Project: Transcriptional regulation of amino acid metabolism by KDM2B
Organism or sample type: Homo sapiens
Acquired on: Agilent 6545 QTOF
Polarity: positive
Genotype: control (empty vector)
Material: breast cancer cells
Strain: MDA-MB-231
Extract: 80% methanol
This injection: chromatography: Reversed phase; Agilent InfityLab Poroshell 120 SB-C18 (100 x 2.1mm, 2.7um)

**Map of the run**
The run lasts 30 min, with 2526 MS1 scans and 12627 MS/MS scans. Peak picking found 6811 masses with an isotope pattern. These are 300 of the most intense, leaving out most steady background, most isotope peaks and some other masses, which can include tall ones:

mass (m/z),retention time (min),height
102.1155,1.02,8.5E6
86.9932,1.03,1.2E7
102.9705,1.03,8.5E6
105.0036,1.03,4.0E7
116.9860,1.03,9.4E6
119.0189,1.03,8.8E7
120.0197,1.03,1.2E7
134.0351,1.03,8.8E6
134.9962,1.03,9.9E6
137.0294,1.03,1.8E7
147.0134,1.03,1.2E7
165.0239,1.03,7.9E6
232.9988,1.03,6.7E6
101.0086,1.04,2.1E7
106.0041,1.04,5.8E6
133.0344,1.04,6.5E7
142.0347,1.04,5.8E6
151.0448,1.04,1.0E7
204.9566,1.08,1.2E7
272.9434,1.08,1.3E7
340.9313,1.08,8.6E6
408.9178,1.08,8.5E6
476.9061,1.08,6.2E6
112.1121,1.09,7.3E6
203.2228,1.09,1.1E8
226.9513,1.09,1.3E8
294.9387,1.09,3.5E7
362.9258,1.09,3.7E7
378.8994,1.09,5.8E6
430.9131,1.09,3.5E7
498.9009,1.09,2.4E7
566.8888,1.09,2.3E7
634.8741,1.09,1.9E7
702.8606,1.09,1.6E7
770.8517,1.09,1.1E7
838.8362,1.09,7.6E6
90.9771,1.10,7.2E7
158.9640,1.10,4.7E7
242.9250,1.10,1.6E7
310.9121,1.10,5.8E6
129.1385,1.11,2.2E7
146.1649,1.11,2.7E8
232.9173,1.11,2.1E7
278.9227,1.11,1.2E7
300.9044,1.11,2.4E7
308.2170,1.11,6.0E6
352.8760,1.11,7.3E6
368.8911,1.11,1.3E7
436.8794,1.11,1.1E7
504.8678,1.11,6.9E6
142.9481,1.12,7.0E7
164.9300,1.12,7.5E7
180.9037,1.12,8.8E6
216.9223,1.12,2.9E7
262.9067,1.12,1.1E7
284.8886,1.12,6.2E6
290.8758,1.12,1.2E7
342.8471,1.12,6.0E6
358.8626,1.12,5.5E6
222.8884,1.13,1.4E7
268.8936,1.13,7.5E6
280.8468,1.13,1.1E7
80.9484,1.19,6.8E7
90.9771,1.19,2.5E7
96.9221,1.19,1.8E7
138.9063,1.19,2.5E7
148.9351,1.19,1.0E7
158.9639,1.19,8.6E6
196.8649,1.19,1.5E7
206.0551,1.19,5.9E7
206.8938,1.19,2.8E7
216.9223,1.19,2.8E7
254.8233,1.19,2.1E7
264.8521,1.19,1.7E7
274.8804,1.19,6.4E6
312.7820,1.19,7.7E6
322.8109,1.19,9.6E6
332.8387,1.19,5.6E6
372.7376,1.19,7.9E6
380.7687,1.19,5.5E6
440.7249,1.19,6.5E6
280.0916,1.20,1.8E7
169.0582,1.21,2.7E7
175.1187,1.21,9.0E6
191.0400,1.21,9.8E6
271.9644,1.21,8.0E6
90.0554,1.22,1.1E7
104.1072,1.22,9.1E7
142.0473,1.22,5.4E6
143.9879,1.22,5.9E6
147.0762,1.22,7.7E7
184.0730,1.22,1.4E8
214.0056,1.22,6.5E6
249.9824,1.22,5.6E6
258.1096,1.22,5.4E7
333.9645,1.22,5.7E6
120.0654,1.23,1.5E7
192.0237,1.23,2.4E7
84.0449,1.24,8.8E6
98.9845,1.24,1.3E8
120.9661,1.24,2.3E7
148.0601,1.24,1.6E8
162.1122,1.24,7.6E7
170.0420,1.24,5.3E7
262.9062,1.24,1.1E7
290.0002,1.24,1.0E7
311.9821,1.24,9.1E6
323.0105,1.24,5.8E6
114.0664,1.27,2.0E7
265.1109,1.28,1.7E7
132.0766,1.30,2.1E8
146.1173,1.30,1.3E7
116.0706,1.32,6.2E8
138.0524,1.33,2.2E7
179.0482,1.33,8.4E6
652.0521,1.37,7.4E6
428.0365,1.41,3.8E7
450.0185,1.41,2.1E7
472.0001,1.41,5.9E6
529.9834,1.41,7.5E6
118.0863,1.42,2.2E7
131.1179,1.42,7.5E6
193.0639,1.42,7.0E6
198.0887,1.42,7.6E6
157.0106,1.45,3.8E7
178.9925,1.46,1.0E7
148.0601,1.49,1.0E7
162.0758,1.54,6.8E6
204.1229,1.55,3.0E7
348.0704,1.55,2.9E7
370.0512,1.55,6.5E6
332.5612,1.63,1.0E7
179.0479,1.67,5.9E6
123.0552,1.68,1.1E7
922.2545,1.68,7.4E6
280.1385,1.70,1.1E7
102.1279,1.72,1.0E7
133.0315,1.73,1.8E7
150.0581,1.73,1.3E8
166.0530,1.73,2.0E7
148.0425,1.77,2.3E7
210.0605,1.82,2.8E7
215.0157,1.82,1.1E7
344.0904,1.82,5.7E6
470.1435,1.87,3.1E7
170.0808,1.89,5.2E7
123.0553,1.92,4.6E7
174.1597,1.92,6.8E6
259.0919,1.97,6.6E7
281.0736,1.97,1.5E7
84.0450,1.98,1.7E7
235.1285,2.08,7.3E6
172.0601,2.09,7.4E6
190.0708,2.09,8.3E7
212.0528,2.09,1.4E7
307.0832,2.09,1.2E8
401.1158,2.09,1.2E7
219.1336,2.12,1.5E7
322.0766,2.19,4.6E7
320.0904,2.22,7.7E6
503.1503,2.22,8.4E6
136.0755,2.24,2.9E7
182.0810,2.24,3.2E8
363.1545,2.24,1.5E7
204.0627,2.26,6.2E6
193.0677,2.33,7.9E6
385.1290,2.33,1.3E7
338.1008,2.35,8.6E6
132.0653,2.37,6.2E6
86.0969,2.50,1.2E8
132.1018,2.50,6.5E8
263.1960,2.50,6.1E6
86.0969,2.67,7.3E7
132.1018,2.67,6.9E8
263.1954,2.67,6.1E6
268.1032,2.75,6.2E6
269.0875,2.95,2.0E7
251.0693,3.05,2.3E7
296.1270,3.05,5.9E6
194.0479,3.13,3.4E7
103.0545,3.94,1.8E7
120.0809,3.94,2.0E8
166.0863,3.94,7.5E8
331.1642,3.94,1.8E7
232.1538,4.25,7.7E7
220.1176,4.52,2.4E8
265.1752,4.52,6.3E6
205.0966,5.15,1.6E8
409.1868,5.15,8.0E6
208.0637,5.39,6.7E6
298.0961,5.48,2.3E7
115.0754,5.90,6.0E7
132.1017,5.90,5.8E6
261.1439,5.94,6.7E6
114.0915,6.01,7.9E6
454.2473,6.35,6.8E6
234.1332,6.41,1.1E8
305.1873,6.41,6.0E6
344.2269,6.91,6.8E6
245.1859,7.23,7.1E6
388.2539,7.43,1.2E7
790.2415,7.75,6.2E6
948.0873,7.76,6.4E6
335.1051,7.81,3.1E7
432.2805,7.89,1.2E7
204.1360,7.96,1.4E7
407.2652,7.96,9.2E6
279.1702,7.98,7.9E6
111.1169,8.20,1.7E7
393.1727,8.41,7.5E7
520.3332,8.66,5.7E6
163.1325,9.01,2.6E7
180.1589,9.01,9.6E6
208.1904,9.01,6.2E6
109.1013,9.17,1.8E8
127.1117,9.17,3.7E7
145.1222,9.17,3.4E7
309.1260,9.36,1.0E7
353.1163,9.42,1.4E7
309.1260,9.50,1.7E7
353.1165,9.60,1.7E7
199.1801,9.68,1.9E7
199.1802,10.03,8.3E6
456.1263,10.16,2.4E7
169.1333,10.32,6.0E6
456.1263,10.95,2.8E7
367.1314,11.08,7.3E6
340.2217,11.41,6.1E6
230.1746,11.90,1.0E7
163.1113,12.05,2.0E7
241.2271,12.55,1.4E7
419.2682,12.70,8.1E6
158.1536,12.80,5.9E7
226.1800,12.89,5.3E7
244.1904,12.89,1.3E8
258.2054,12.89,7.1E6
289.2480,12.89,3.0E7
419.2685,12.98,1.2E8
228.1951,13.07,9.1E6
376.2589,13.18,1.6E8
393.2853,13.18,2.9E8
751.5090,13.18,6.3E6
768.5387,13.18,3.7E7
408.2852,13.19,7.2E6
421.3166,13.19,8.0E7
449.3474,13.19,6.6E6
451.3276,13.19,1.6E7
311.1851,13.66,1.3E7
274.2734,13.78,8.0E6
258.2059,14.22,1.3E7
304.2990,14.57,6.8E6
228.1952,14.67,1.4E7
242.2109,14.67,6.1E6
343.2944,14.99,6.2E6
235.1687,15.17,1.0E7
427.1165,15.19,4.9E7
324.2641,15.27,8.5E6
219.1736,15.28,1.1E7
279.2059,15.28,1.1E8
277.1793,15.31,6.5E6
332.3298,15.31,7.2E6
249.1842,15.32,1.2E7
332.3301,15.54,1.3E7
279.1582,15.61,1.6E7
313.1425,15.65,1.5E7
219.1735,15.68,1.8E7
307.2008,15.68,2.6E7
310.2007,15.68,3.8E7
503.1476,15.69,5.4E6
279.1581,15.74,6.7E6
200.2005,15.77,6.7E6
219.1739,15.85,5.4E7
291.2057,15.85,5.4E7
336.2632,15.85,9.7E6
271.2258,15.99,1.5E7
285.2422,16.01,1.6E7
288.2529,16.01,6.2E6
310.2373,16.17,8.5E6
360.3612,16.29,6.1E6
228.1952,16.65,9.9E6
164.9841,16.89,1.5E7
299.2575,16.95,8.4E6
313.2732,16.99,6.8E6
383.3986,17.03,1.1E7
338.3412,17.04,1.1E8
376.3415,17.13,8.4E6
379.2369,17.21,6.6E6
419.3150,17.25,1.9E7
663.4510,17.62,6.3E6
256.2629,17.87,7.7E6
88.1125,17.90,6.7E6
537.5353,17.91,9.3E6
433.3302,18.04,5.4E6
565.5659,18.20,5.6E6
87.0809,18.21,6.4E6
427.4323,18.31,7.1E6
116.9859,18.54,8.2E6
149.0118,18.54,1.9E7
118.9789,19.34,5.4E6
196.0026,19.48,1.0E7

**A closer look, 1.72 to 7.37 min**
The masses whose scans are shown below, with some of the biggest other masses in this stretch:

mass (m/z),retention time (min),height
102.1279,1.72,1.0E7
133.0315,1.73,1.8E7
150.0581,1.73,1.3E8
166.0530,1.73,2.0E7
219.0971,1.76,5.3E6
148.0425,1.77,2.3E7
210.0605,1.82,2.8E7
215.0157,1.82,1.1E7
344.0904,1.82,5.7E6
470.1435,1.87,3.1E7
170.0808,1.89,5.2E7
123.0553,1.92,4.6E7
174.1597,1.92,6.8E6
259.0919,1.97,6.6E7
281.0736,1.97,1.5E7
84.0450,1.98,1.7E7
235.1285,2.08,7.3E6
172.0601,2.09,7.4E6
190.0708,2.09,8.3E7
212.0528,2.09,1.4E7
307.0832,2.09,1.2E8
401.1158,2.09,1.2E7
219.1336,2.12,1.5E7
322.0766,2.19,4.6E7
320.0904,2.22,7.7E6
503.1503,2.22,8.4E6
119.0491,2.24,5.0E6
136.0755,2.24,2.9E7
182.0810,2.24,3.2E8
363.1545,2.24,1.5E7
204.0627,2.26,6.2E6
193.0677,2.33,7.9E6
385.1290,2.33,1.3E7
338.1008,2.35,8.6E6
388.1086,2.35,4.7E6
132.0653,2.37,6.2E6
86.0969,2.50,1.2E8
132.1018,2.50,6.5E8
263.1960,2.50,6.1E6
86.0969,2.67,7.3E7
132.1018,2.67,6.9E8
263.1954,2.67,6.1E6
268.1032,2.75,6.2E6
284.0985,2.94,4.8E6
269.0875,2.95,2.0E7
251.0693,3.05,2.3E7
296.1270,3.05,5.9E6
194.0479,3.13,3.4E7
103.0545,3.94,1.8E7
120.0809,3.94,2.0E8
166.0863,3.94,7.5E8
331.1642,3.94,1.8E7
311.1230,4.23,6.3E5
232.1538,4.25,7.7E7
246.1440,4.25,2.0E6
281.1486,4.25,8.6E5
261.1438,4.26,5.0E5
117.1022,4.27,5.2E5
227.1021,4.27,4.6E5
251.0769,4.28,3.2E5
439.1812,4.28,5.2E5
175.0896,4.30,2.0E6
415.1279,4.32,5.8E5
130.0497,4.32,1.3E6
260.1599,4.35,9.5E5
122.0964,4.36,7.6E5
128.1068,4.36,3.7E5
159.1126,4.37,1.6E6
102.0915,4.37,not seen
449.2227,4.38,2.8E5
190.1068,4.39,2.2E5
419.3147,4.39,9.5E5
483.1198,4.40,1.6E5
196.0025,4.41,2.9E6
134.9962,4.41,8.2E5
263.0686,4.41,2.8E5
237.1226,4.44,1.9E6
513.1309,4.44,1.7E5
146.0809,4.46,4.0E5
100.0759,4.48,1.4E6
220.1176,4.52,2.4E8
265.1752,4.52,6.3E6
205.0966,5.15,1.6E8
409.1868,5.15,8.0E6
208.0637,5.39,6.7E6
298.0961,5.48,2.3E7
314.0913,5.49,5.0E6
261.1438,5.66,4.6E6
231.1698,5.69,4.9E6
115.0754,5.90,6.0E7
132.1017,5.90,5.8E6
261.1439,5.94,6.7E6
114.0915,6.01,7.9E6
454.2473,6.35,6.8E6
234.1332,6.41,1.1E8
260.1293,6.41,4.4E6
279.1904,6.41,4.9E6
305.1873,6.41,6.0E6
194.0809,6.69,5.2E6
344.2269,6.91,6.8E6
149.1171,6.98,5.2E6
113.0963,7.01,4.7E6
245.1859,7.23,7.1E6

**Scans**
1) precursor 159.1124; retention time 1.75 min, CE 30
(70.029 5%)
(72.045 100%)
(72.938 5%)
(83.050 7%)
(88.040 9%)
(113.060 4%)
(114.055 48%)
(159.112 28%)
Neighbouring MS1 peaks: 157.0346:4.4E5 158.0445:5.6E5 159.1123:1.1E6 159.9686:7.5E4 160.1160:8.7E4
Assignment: [M+H]+ of C7H14N2O2; a weak lead is N,N-dimethylmorpholine-4-carboxamide, CN(C)C(=O)N1CCOCC1 or something close to it.
Ranked candidates for C7H14N2O2 [M+H]+: N,N-dimethylmorpholine-4-carboxamide, CN(C)C(=O)N1CCOCC1, p=39%; not listed, p=61%
Assigned peaks: 70.029: C3H4NO+ loss of C4H11NO; 72.045: C3H6NO+ loss of C4H9NO; 83.050: C5H7O+ loss of C2H8N2O; 88.040: C3H6NO2+ loss of C4H9N; 113.060: C6H9O2+ loss of CH6N2; 114.055: C5H8NO2+ loss of C2H7N; 159.112: precursor

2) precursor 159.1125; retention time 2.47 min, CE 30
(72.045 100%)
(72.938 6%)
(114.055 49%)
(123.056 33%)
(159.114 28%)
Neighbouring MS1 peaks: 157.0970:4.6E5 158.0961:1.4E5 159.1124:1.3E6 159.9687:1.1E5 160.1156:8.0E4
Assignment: [M+H]+ of C7H14N2O2; a weak lead is N,N-dimethylmorpholine-4-carboxamide, CN(C)C(=O)N1CCOCC1 or something close to it.
Ranked candidates for C7H14N2O2 [M+H]+: N,N-dimethylmorpholine-4-carboxamide, CN(C)C(=O)N1CCOCC1, p=39%; not listed, p=61%
Assigned peaks: 72.045: C3H6NO+ loss of C4H9NO; 114.055: C5H8NO2+ loss of C2H7N; 159.114: precursor

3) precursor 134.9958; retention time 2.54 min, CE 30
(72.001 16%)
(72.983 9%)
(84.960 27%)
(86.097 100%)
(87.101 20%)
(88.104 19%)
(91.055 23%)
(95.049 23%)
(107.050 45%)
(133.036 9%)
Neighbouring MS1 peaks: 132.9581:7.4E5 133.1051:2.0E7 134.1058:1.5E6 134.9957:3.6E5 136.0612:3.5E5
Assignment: No annotation.

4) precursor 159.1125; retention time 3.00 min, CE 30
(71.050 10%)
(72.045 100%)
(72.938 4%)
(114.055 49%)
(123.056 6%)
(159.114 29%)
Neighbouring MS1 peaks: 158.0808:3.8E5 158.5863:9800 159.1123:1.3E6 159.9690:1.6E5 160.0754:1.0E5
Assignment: [M+H]+ of C7H14N2O2; a weak lead is N,N-dimethylmorpholine-4-carboxamide, CN(C)C(=O)N1CCOCC1 or something close to it.
Ranked candidates for C7H14N2O2 [M+H]+: N,N-dimethylmorpholine-4-carboxamide, CN(C)C(=O)N1CCOCC1, p=40%; not listed, p=60%
Assigned peaks: 71.050: C4H7O+ loss of C3H8N2O; 72.045: C3H6NO+ loss of C4H9NO; 114.055: C5H8NO2+ loss of C2H7N; 159.114: precursor

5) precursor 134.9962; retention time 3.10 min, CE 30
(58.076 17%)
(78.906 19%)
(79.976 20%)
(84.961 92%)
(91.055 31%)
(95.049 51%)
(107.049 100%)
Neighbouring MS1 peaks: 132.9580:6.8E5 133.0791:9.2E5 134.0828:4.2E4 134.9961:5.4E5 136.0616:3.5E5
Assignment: No confident match or formula.

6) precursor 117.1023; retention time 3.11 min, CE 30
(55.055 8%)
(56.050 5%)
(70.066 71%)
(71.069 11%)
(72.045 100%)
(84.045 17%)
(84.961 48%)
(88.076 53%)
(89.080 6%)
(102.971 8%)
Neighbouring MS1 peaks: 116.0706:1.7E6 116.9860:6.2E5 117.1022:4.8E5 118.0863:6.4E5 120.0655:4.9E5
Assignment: Ion C5H13N2O+, likely [M+H]+ of C5H12N2O; structure open. The spectrum may be mixed.
Ranked candidates for C5H12N2O [M+H]+: Tetramethylurea, CN(C)C(=O)N(C)C, p=39%; not listed, p=61%
Assigned peaks: 55.055: C4H7+ loss of CH6N2O; 56.050: C3H6N+ loss of C2H7NO; 70.066: C4H8N+ loss of CH5NO; 72.045: C3H6NO+ loss of C2H7N; 88.076: C4H10NO+ loss of CH3N

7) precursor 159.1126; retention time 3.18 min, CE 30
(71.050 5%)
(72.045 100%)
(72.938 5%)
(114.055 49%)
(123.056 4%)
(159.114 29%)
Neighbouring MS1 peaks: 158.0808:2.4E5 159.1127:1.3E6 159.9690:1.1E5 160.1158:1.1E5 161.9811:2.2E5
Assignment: [M+H]+ of C7H14N2O2; a weak lead is N,N-dimethylmorpholine-4-carboxamide, CN(C)C(=O)N1CCOCC1 or something close to it.
Ranked candidates for C7H14N2O2 [M+H]+: N,N-dimethylmorpholine-4-carboxamide, CN(C)C(=O)N1CCOCC1, p=40%; not listed, p=60%
Assigned peaks: 71.050: C4H7O+ loss of C3H8N2O; 72.045: C3H6NO+ loss of C4H9NO; 114.055: C5H8NO2+ loss of C2H7N; 159.114: precursor

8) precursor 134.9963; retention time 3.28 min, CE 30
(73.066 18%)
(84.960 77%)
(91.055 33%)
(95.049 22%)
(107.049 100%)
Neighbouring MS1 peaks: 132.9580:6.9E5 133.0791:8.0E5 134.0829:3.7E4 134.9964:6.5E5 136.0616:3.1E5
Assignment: Unknown.

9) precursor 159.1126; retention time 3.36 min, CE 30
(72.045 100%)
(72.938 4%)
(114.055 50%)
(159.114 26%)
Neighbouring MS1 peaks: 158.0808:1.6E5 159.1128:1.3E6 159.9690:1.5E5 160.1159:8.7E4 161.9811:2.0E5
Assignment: [M+H]+ of C7H14N2O2; a weak lead is N,N-dimethylmorpholine-4-carboxamide, CN(C)C(=O)N1CCOCC1 or something close to it.
Ranked candidates for C7H14N2O2 [M+H]+: N,N-dimethylmorpholine-4-carboxamide, CN(C)C(=O)N1CCOCC1, p=40%; not listed, p=60%
Assigned peaks: 72.045: C3H6NO+ loss of C4H9NO; 114.055: C5H8NO2+ loss of C2H7N; 159.114: precursor

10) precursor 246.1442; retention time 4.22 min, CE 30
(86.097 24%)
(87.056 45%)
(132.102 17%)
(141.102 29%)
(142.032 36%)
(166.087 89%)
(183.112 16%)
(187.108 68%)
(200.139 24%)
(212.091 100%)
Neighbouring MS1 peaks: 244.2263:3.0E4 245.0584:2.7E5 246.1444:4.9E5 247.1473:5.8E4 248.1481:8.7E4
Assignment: Ion C10H20N3O4+, likely [M+H]+ of C10H19N3O4; structure open.
Ranked candidates for C10H19N3O4 [M+H]+: Asparaginyl-Isoleucine, CCC(C)C(NC(=O)C(N)CC(N)=O)C(=O)O, p=18%; Asn-Leu, CC(C)CC(NC(=O)C(N)CC(N)=O)C(=O)O, p=4%; not listed, p=78%
Assigned peaks: 86.097: C5H12N+; 87.056: C3H7N2O+; 132.102: C6H14NO2+; 141.102: C7H13N2O+; 166.087: C9H12NO2+; 187.108: C8H15N2O3+ loss of C2H5NO

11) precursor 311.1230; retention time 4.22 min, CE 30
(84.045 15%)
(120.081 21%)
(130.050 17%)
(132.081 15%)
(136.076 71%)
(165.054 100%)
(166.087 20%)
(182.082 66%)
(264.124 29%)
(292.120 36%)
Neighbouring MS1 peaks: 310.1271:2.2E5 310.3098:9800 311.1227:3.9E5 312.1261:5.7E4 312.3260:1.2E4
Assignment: [M+H]+ of C14H18N2O6: Glutamyltyrosine, NC(CCC(=O)NC(Cc1ccc(O)cc1)C(=O)O)C(=O)O, or an isomer much like it. Likely class: Carboxylic acids and derivatives.
Ranked candidates for C14H18N2O6 [M+H]+: Glutamyltyrosine, NC(CCC(=O)NC(Cc1ccc(O)cc1)C(=O)O)C(=O)O, p=30%; NC(=O)CCC(NC(Cc1ccc(O)cc1)C(=O)O)C(=O)O, p=12%; not listed, p=58%
Assigned peaks: 84.045: C4H6NO+; 120.081: C8H10N+; 130.050: C5H8NO3+; 132.081: C9H10N+; 136.076: C8H10NO+; 165.054: C9H9O3+; 166.087: C9H12NO2+; 182.082: C9H12NO3+

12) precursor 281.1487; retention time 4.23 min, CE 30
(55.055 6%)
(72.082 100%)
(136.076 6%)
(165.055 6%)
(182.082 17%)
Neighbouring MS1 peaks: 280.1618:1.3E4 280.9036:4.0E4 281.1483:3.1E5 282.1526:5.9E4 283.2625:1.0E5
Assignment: Putatively Val-Tyr (C14H20N2O4, [M+H]+): OC(=O)C(Cc1ccc(O)cc1)NC(=O)C(N)C(C)C. Belongs to Organic acids and derivatives / Carboxylic acids and derivatives.
Assigned peaks: 55.055: C4H7+; 72.082: C4H10N+ valine immonium; 136.076: C8H10NO+ tyrosine immonium; 165.055: C9H9O3+; 182.082: C9H12NO3+ loss of C5H9NO

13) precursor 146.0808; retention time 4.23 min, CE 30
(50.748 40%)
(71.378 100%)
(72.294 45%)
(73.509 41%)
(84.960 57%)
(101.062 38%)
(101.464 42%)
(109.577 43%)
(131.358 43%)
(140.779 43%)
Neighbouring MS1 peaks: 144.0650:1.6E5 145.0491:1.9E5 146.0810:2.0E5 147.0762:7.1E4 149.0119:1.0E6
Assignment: Composition C6H12NO3+; not identified further. A better scan would help confirm this. Much of the strong signal is not assigned to this ion.

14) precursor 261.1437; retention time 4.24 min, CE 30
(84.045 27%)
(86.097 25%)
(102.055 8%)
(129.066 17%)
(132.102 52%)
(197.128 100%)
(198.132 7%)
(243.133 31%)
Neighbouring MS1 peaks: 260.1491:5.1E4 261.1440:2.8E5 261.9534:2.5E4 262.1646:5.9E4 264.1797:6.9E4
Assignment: Ion C11H21N2O5+, likely [M+H]+ of C11H20N2O5; structure open.

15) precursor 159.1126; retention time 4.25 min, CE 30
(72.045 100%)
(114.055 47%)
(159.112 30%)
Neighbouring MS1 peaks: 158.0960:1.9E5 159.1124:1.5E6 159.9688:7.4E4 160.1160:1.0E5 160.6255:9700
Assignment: [M+H]+ of C7H14N2O2; a weak lead is N,N-dimethylmorpholine-4-carboxamide, CN(C)C(=O)N1CCOCC1 or something close to it.
Ranked candidates for C7H14N2O2 [M+H]+: N,N-dimethylmorpholine-4-carboxamide, CN(C)C(=O)N1CCOCC1, p=40%; not listed, p=60%
Assigned peaks: 72.045: C3H6NO+ loss of C4H9NO; 114.055: C5H8NO2+ loss of C2H7N; 159.112: precursor

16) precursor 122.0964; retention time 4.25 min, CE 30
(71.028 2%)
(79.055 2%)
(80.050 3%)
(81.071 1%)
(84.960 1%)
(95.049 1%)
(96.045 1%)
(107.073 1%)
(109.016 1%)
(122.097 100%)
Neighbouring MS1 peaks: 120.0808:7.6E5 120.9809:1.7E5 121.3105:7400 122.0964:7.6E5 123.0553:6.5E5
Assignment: Composition C8H12N+; not identified further.
Assigned peaks: 79.055: C6H7+ loss of C2H5N; 80.050: C5H6N+ loss of C3H6; 81.071: C6H9+ loss of C2H3N; 107.073: C7H9N+•; 122.097: precursor

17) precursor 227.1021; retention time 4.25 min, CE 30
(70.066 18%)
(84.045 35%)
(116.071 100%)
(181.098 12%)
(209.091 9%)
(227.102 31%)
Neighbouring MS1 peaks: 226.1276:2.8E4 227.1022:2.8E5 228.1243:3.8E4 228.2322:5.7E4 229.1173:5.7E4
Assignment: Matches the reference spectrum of PyroGlu-Pro. Formula C10H14N2O4, ion [M+H]+, structure O=C1CCC(C(=O)N2CCCC2C(=O)O)N1.
Assigned peaks: 70.066: C4H8N+ pyrrolinium (proline/pyrrolidine immonium); 84.045: C4H6NO+; 116.071: C5H10NO2+; 181.098: C9H13N2O2+ loss of CH2O2; 227.102: precursor

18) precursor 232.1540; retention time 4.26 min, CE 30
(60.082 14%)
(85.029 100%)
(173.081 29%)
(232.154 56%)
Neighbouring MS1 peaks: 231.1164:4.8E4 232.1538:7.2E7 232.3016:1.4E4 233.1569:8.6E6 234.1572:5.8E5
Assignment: CAR 4:0, C11H21NO4, [M+H]+ (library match). Branching and the place of the chain on the backbone are not determined. Belongs to acylcarnitine.
Assigned peaks: 60.082: C3H10N+; 85.029: C4H5O2+; 173.081: C8H13O4+ loss of C3H9N; 232.154: precursor

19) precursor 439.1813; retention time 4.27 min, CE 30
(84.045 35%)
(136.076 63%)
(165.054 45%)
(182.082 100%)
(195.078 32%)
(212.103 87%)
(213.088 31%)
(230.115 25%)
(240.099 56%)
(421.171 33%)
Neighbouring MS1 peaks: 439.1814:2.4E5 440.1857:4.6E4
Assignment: [M+H]+ of C19H26N4O8; a weak lead is Gln-Glu-Tyr, NC(=O)CCC(N)C(=O)NC(CCC(=O)O)C(=O)NC(Cc1ccc(O)cc1)C(=O)O or something close to it.
Ranked candidates for C19H26N4O8 [M+H]+: Gln-Glu-Tyr, NC(=O)CCC(N)C(=O)NC(CCC(=O)O)C(=O)NC(Cc1ccc(O)cc1)C(=O)O, p=41%; Glu-Gln-Tyr, NC(=O)CCC(NC(=O)C(N)CCC(=O)O)C(=O)NC(Cc1ccc(O)cc1)C(=O)O, p=15%; not listed, p=44%
Assigned peaks: 84.045: C4H6NO+; 136.076: C8H10NO+; 165.054: C7H7N3O2+•; 182.082: C9H12NO3+; 195.078: C9H11N2O3+; 213.088: C9H13N2O4+; 230.115: C9H16N3O4+; 240.099: C10H14N3O4+

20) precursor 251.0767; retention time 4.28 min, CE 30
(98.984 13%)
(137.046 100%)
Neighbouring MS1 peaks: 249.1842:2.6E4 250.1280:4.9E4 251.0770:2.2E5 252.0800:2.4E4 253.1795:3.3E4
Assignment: Composition C10H11N4O4+; not identified further.
Assigned peaks: 137.046: C5H5N4O+

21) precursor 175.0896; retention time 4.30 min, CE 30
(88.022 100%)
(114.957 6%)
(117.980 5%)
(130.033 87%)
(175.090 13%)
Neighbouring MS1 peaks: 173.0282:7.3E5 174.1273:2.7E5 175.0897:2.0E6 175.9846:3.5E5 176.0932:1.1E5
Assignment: Ion C7H15N2OS+, likely [M+H]+ of C7H14N2OS; structure open.
Ranked candidates for C7H14N2OS [M+H]+: N,N-dimethylmorpholine-4-carbothioamide, CN(C)C(=S)N1CCOCC1, p=37%; not listed, p=63%
Assigned peaks: 88.022: C3H6NS+ loss of C4H9NO; 130.033: C5H8NOS+ loss of C2H7N; 175.090: precursor

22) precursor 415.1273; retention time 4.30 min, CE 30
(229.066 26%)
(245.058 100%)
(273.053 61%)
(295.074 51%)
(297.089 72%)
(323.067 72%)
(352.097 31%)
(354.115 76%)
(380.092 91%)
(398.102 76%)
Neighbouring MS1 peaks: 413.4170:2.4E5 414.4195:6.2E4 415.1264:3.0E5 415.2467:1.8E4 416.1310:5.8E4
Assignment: Precursor loses NH3 to 398.102, H2O + NH3 to 380.092.

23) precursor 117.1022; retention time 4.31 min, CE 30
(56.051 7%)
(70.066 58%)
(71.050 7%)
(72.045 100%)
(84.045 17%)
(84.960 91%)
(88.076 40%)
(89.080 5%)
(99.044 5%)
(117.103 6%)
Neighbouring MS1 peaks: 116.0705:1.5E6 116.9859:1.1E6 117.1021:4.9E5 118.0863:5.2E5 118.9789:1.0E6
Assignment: Ion C5H13N2O+, likely [M+H]+ of C5H12N2O; structure open. A better scan would help confirm this. The spectrum may be mixed.
Ranked candidates for C5H12N2O [M+H]+: Tetramethylurea, CN(C)C(=O)N(C)C, p=48%; 3-amino-N,N-dimethylpropanamide, CN(C)C(=O)CCN, p=3%; not listed, p=49%
Assigned peaks: 56.051: C3H6N+ loss of C2H7NO; 70.066: C4H8N+ loss of CH5NO; 71.050: C4H7O+ loss of CH6N2; 72.045: C3H6NO+ loss of C2H7N; 88.076: C4H10NO+ loss of CH3N; 117.103: precursor

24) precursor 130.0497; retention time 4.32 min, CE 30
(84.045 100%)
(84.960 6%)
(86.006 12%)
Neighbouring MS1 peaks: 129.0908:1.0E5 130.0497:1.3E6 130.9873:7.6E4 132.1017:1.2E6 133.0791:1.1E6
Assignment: Composition C5H8NO3+; not identified further.
Assigned peaks: 84.045: C4H6NO+ loss of CH2O2

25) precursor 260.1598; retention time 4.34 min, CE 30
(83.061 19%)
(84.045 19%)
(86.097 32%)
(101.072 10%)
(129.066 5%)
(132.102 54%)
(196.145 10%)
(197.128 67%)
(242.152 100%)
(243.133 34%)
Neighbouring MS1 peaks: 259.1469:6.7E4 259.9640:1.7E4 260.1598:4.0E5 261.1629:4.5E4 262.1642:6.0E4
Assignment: Ion C11H22N3O4+, likely [M+H]+ of C11H21N3O4; structure open. Likely class: Carboxylic acids and derivatives.
Ranked candidates for C11H21N3O4 [M+H]+: Gln-Ile, CCC(C)C(NC(=O)C(N)CCC(N)=O)C(=O)O, p=10%; Gln-Leu, CC(C)CC(NC(=O)C(N)CCC(N)=O)C(=O)O, p=6%; not listed, p=84%
Assigned peaks: 83.061: C4H7N2+; 84.045: C4H6NO+; 86.097: C5H12N+; 101.072: C4H9N2O+; 129.066: C5H9N2O2+; 132.102: C6H14NO2+; 196.145: C10H18N3O+ loss of CH2O2 + H2O; 242.152: C11H20N3O3+ loss of H2O

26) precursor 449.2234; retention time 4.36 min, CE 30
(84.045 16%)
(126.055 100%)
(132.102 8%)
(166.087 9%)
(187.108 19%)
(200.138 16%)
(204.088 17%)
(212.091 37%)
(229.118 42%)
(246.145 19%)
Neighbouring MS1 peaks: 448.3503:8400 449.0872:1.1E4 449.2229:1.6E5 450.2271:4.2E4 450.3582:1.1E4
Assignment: Ion C18H33N4O9+, likely [M+H]+ of C18H32N4O9; structure open.
Ranked candidates for C18H32N4O9 [M+H]+: CC(=O)NC1C(NC(=O)CC(N)C(=O)NC(CC(C)C)C(=O)O)OC(CO)C(O)C1O (in silico), p=10%; CCC(C)C(NC(=O)C(N)CC(=O)NC1OC(CO)C(O)C(O)C1NC(C)=O)C(=O)O (in silico), p=3%; not listed, p=87%
Assigned peaks: 84.045: C4H6NO+; 126.055: C6H8NO2+; 132.102: C6H14NO2+; 166.087: C9H12NO2+; 187.108: C8H15N2O3+; 204.088: C8H14NO5+; 212.091: C8H12N4O3+•; 229.118: C10H17N2O4+; 246.145: C10H20N3O4+

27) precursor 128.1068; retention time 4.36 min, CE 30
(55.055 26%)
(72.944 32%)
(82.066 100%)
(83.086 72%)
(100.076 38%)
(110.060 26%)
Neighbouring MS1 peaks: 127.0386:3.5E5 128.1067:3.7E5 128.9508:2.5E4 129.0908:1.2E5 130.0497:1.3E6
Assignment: Composition C7H14NO+; not identified further.
Ranked candidates for C7H13NO [M+H]+: N-Cyclohexylformamide, O=CNC1CCCCC1, p=21%; not listed, p=79%
Assigned peaks: 55.055: C4H7+ loss of C3H7NO; 82.066: C5H8N+ loss of C2H6O; 83.086: C6H11+ loss of CH3NO; 100.076: C5H10NO+ loss of C2H4

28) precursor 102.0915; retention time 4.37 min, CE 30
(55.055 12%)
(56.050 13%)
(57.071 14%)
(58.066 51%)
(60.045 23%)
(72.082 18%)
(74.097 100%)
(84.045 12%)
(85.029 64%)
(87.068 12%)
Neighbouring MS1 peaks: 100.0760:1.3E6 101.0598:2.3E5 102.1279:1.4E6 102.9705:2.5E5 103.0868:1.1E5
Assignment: Composition C5H12NO+; not identified further.
Assigned peaks: 55.055: C4H7+ loss of CH5NO; 56.050: C3H6N+ loss of C2H6O; 57.071: C4H9+ loss of CH3NO; 58.066: C3H8N+ loss of C2H4O; 60.045: C2H6NO+ loss of C3H6; 72.082: C4H10N+ loss of CH2O; 74.097: C4H12N+ loss of CO

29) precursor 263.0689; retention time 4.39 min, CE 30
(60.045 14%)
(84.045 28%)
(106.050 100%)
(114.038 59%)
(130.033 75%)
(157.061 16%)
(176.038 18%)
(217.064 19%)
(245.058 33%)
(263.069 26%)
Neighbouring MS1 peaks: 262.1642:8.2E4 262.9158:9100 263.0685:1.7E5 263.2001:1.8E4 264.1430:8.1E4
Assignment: Ion C9H15N2O5S+, likely [M+H]+ of C9H14N2O5S; structure open. Likely class: Carboxylic acids and derivatives.
Assigned peaks: 60.045: C2H6NO+; 84.045: C4H6NO+; 106.050: C3H8NO3+; 114.038: C5H8NS+; 130.033: C5H8NOS+; 157.061: C6H9N2O3+; 176.038: C6H10NO3S+ loss of C3H5NO2; 263.069: precursor

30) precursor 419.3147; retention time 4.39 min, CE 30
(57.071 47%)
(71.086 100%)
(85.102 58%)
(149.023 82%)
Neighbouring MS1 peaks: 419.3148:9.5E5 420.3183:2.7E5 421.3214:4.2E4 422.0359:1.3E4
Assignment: Small ions: 85.102 C6H13+, 71.086 C5H11+.

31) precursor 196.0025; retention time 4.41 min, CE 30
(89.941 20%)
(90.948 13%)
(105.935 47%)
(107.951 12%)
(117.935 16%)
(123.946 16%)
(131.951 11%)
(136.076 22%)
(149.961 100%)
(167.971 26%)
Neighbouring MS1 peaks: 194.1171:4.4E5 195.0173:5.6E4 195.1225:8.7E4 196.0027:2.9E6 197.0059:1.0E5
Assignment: Likely inorganic or metal-containing ion.

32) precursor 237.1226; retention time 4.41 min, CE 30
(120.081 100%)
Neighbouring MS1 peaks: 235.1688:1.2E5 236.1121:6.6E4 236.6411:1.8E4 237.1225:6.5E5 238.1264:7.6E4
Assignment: Ion C12H17N2O3+, likely [M+H]+ of C12H16N2O3; structure open. Likely class: Carboxylic acids and derivatives.
Assigned peaks: 120.081: C8H10N+

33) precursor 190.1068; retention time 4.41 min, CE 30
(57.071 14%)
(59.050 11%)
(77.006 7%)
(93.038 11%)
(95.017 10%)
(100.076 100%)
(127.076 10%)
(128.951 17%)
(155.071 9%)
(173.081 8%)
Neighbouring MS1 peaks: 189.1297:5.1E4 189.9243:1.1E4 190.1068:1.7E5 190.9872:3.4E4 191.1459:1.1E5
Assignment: Composition C8H16NO4+; not identified further.
Assigned peaks: 57.071: C4H9+; 59.050: C3H7O+; 100.076: C5H10NO+ loss of C3H6O3; 127.076: C7H11O2+ loss of CH5NO2; 155.071: C8H11O3+ loss of H2O + NH3; 173.081: C8H13O4+ loss of NH3

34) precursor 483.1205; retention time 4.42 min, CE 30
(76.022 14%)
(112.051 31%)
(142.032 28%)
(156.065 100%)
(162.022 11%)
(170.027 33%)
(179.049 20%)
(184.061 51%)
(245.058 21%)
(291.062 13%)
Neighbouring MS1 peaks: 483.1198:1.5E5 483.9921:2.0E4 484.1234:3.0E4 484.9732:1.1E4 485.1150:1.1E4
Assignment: Ion C16H27N4O9S2+, likely [M+H]+ of C16H26N4O9S2; structure open. Likely class: Carboxylic acids and derivatives.
Ranked candidates for C16H26N4O9S2 [M+H]+: CC(NC(CCC(=O)NC(CS)C(=O)NCC(=O)O)C(=O)O)C(=O)NC(CS)C(=O)O (in silico), p=22%; not listed, p=78%
Assigned peaks: 76.022: C2H6NS+; 112.051: C4H6N3O+; 142.032: C6H8NOS+; 156.065: C5H8N4O2+•; 170.027: C7H8NO2S+; 184.061: C8H10NO4+

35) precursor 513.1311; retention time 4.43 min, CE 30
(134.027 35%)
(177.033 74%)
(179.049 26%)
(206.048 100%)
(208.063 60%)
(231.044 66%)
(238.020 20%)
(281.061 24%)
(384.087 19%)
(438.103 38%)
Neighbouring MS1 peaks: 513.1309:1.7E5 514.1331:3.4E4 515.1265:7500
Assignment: Precursor loses C2H5NO2 to 438.103.

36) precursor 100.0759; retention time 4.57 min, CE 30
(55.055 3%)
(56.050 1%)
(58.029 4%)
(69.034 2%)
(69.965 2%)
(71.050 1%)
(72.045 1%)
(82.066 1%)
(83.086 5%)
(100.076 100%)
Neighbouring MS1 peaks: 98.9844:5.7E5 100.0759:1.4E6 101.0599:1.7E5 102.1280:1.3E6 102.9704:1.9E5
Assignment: Ion formula probably C5H10NO+.
Assigned peaks: 55.055: C4H7+ loss of CH3NO; 56.050: C3H6N+ loss of C2H4O; 58.029: C2H4NO+ loss of C3H6; 69.034: C4H5O+ loss of CH5N; 71.050: C4H7O+ loss of CH3N; 72.045: C3H6NO+ loss of C2H4; 82.066: C5H8N+ loss of H2O; 100.076: precursor

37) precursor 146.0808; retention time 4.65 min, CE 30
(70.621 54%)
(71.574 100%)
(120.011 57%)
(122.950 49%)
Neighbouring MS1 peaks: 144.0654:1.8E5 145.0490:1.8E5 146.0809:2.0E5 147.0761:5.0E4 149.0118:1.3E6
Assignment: Composition C6H12NO3+; not identified further. A better scan would help confirm this. Much of the strong signal is not assigned to this ion.

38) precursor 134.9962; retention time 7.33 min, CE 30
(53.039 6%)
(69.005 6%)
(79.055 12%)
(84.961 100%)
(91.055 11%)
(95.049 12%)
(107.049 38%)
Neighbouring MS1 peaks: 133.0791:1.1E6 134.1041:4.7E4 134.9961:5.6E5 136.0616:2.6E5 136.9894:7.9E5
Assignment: No confident match or formula.

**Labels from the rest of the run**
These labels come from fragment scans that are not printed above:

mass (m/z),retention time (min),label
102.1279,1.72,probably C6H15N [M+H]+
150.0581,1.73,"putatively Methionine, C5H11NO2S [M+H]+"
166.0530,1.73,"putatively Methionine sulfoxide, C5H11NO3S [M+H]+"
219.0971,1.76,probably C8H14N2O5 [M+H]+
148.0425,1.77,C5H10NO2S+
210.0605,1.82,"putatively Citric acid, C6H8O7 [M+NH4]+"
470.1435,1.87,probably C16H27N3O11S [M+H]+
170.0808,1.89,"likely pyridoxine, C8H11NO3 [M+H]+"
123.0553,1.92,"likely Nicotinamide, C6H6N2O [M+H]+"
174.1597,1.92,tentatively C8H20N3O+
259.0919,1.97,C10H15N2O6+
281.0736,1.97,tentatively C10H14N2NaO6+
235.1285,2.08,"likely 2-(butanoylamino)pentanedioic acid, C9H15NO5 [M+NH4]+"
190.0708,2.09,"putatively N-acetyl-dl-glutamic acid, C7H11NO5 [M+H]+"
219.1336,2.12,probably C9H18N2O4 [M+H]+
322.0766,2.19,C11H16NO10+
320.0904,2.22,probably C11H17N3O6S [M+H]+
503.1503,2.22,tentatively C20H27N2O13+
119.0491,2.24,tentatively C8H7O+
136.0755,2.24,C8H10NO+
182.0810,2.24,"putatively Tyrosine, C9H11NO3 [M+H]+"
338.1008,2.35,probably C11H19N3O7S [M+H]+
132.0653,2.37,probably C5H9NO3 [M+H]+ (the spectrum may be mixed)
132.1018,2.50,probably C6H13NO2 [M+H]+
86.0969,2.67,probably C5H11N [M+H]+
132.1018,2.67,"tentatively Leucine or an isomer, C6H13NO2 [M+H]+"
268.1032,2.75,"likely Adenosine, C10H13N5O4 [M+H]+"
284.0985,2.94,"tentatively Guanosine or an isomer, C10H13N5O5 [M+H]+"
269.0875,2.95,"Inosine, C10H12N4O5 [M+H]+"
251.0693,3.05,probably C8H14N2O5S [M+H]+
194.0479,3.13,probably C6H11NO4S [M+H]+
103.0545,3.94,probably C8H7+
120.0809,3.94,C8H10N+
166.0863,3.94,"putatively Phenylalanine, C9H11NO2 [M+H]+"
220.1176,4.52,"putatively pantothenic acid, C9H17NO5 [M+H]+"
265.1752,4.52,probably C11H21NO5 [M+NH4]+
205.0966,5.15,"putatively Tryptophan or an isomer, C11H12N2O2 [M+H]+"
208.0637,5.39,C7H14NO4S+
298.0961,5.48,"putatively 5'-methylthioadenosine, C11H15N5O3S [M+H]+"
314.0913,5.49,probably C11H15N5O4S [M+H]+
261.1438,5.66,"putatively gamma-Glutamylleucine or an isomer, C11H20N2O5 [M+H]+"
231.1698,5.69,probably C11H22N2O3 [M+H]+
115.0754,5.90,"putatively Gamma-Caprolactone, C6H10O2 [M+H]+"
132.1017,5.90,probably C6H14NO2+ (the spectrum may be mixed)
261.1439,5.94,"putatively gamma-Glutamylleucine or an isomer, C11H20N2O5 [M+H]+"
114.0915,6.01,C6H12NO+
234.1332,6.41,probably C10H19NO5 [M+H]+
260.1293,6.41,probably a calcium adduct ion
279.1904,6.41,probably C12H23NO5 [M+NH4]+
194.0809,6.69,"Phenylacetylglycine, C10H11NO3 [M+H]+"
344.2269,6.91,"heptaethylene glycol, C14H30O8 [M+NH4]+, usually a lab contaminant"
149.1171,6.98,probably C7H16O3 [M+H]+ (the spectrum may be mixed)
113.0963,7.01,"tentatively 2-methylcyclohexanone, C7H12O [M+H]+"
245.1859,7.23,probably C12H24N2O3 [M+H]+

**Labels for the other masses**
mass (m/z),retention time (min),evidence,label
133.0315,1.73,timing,probably [M+H-NH3]+ of the molecule that gives 150.0581 (putatively Methionine)
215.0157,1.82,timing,probably [M+Na]+ of the molecule that gives 210.0605 (putatively Citric acid)
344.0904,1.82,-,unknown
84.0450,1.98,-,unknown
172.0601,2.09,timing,probably [M+H-H2O]+ of the molecule that gives 190.0708 (putatively N-acetyl-dl-glutamic acid)
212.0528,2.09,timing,probably [M+Na]+ of the molecule that gives 190.0708 (putatively N-acetyl-dl-glutamic acid)
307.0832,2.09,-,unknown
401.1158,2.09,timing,probably [2M+Na]+ of the molecule that gives 190.0708 (putatively N-acetyl-dl-glutamic acid)
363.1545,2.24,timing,probably [2M+H]+ of the molecule that gives 182.0810 (putatively Tyrosine)
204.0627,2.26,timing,probably [M+Na]+ of the molecule that gives 182.0810 (putatively Tyrosine)
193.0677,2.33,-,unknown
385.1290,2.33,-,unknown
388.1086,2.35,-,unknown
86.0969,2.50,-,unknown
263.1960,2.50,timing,probably [2M+H]+ of the molecule that gives 132.1018 (C6H13NO2)
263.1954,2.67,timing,probably [2M+H]+ of the molecule that gives 132.1018 (tentatively Leucine or an isomer)
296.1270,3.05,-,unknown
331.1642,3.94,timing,probably [2M+H]+ of the molecule that gives 166.0863 (putatively Phenylalanine)
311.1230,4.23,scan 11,"Glutamyltyrosine or an isomer, C14H18N2O6 [M+H]+"
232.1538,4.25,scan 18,"putatively CAR 4:0, C11H21NO4 [M+H]+"
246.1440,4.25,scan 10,probably C10H19N3O4 [M+H]+
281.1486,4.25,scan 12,"putatively Val-Tyr, C14H20N2O4 [M+H]+"
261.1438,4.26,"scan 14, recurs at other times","probably C11H20N2O5 [M+H]+ (perhaps background, or a peak's tail)"
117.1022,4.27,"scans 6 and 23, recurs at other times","probably C5H12N2O [M+H]+ (the spectrum may be mixed) (perhaps background, or a peak's tail)"
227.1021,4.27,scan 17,"putatively PyroGlu-Pro, C10H14N2O4 [M+H]+"
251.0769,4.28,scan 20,C10H11N4O4+
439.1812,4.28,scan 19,"tentatively Gln-Glu-Tyr or an isomer, C19H26N4O8 [M+H]+"
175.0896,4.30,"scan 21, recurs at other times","probably C7H14N2OS [M+H]+ (perhaps background, or a peak's tail)"
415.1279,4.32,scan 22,unknown
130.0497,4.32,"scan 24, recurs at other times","C5H8NO3+ (perhaps background, or a peak's tail)"
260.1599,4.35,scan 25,probably C11H21N3O4 [M+H]+
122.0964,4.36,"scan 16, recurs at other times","C8H12N+ (perhaps background, or a peak's tail)"
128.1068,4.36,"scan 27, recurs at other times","C7H14NO+ (perhaps background, or a peak's tail)"
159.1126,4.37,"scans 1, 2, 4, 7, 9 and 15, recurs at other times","tentatively N,N-dimethylmorpholine-4-carboxamide or an isomer, C7H14N2O2 [M+H]+ (perhaps background, or a peak's tail)"
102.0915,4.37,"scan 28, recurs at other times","C5H12NO+ (not in the survey scan, so doubtful) (perhaps background, or a peak's tail)"
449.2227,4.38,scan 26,probably C18H32N4O9 [M+H]+
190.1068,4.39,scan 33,C8H16NO4+
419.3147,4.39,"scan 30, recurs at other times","unknown (perhaps background, or a peak's tail)"
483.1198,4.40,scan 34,probably C16H26N4O9S2 [M+H]+
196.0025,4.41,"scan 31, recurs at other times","probably an inorganic or metal-containing ion (perhaps background, or a peak's tail)"
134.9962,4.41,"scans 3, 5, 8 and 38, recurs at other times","unknown (perhaps background, or a peak's tail)"
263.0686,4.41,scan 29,probably C9H14N2O5S [M+H]+
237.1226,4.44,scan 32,probably C12H16N2O3 [M+H]+
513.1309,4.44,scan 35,unknown
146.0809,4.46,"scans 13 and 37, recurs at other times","probably C6H12NO3+ (the spectrum may be mixed) (perhaps background, or a peak's tail)"
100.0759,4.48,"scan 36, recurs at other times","tentatively C5H10NO+ (perhaps background, or a peak's tail)"
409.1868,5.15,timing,probably [2M+H]+ of the molecule that gives 205.0966 (putatively Tryptophan or an isomer)
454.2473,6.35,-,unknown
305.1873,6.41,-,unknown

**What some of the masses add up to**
- At 1.73 min, 2 masses probably come from one molecule, putatively Methionine (C5H11NO2S): 150.0581 [M+H]+ and 133.0315 [M+H-NH3]+.
- At 1.82 min, 2 masses probably come from one molecule, putatively Citric acid (C6H8O7): 210.0605 [M+NH4]+ and 215.0157 [M+Na]+.
- At 2.09 min, 4 masses probably come from one molecule, putatively N-acetyl-dl-glutamic acid (C7H11NO5): 190.0708 [M+H]+, 212.0528 [M+Na]+, 172.0601 [M+H-H2O]+ and 401.1158 [2M+Na]+.
- At 2.24 min, 3 masses probably come from one molecule, putatively Tyrosine (C9H11NO3): 182.0810 [M+H]+, 204.0627 [M+Na]+ and 363.1545 [2M+H]+.
- At 2.50 min, 2 masses probably come from one molecule, C6H13NO2: 132.1018 [M+H]+ and 263.1960 [2M+H]+.
- At 2.67 min, 2 masses probably come from one molecule, tentatively Leucine or an isomer (C6H13NO2): 132.1018 [M+H]+ and 263.1954 [2M+H]+.
- At 3.94 min, 2 masses probably come from one molecule, putatively Phenylalanine (C9H11NO2): 166.0863 [M+H]+ and 331.1642 [2M+H]+.
- At 5.15 min, 2 masses probably come from one molecule, putatively Tryptophan or an isomer (C11H12N2O2): 205.0966 [M+H]+ and 409.1868 [2M+H]+.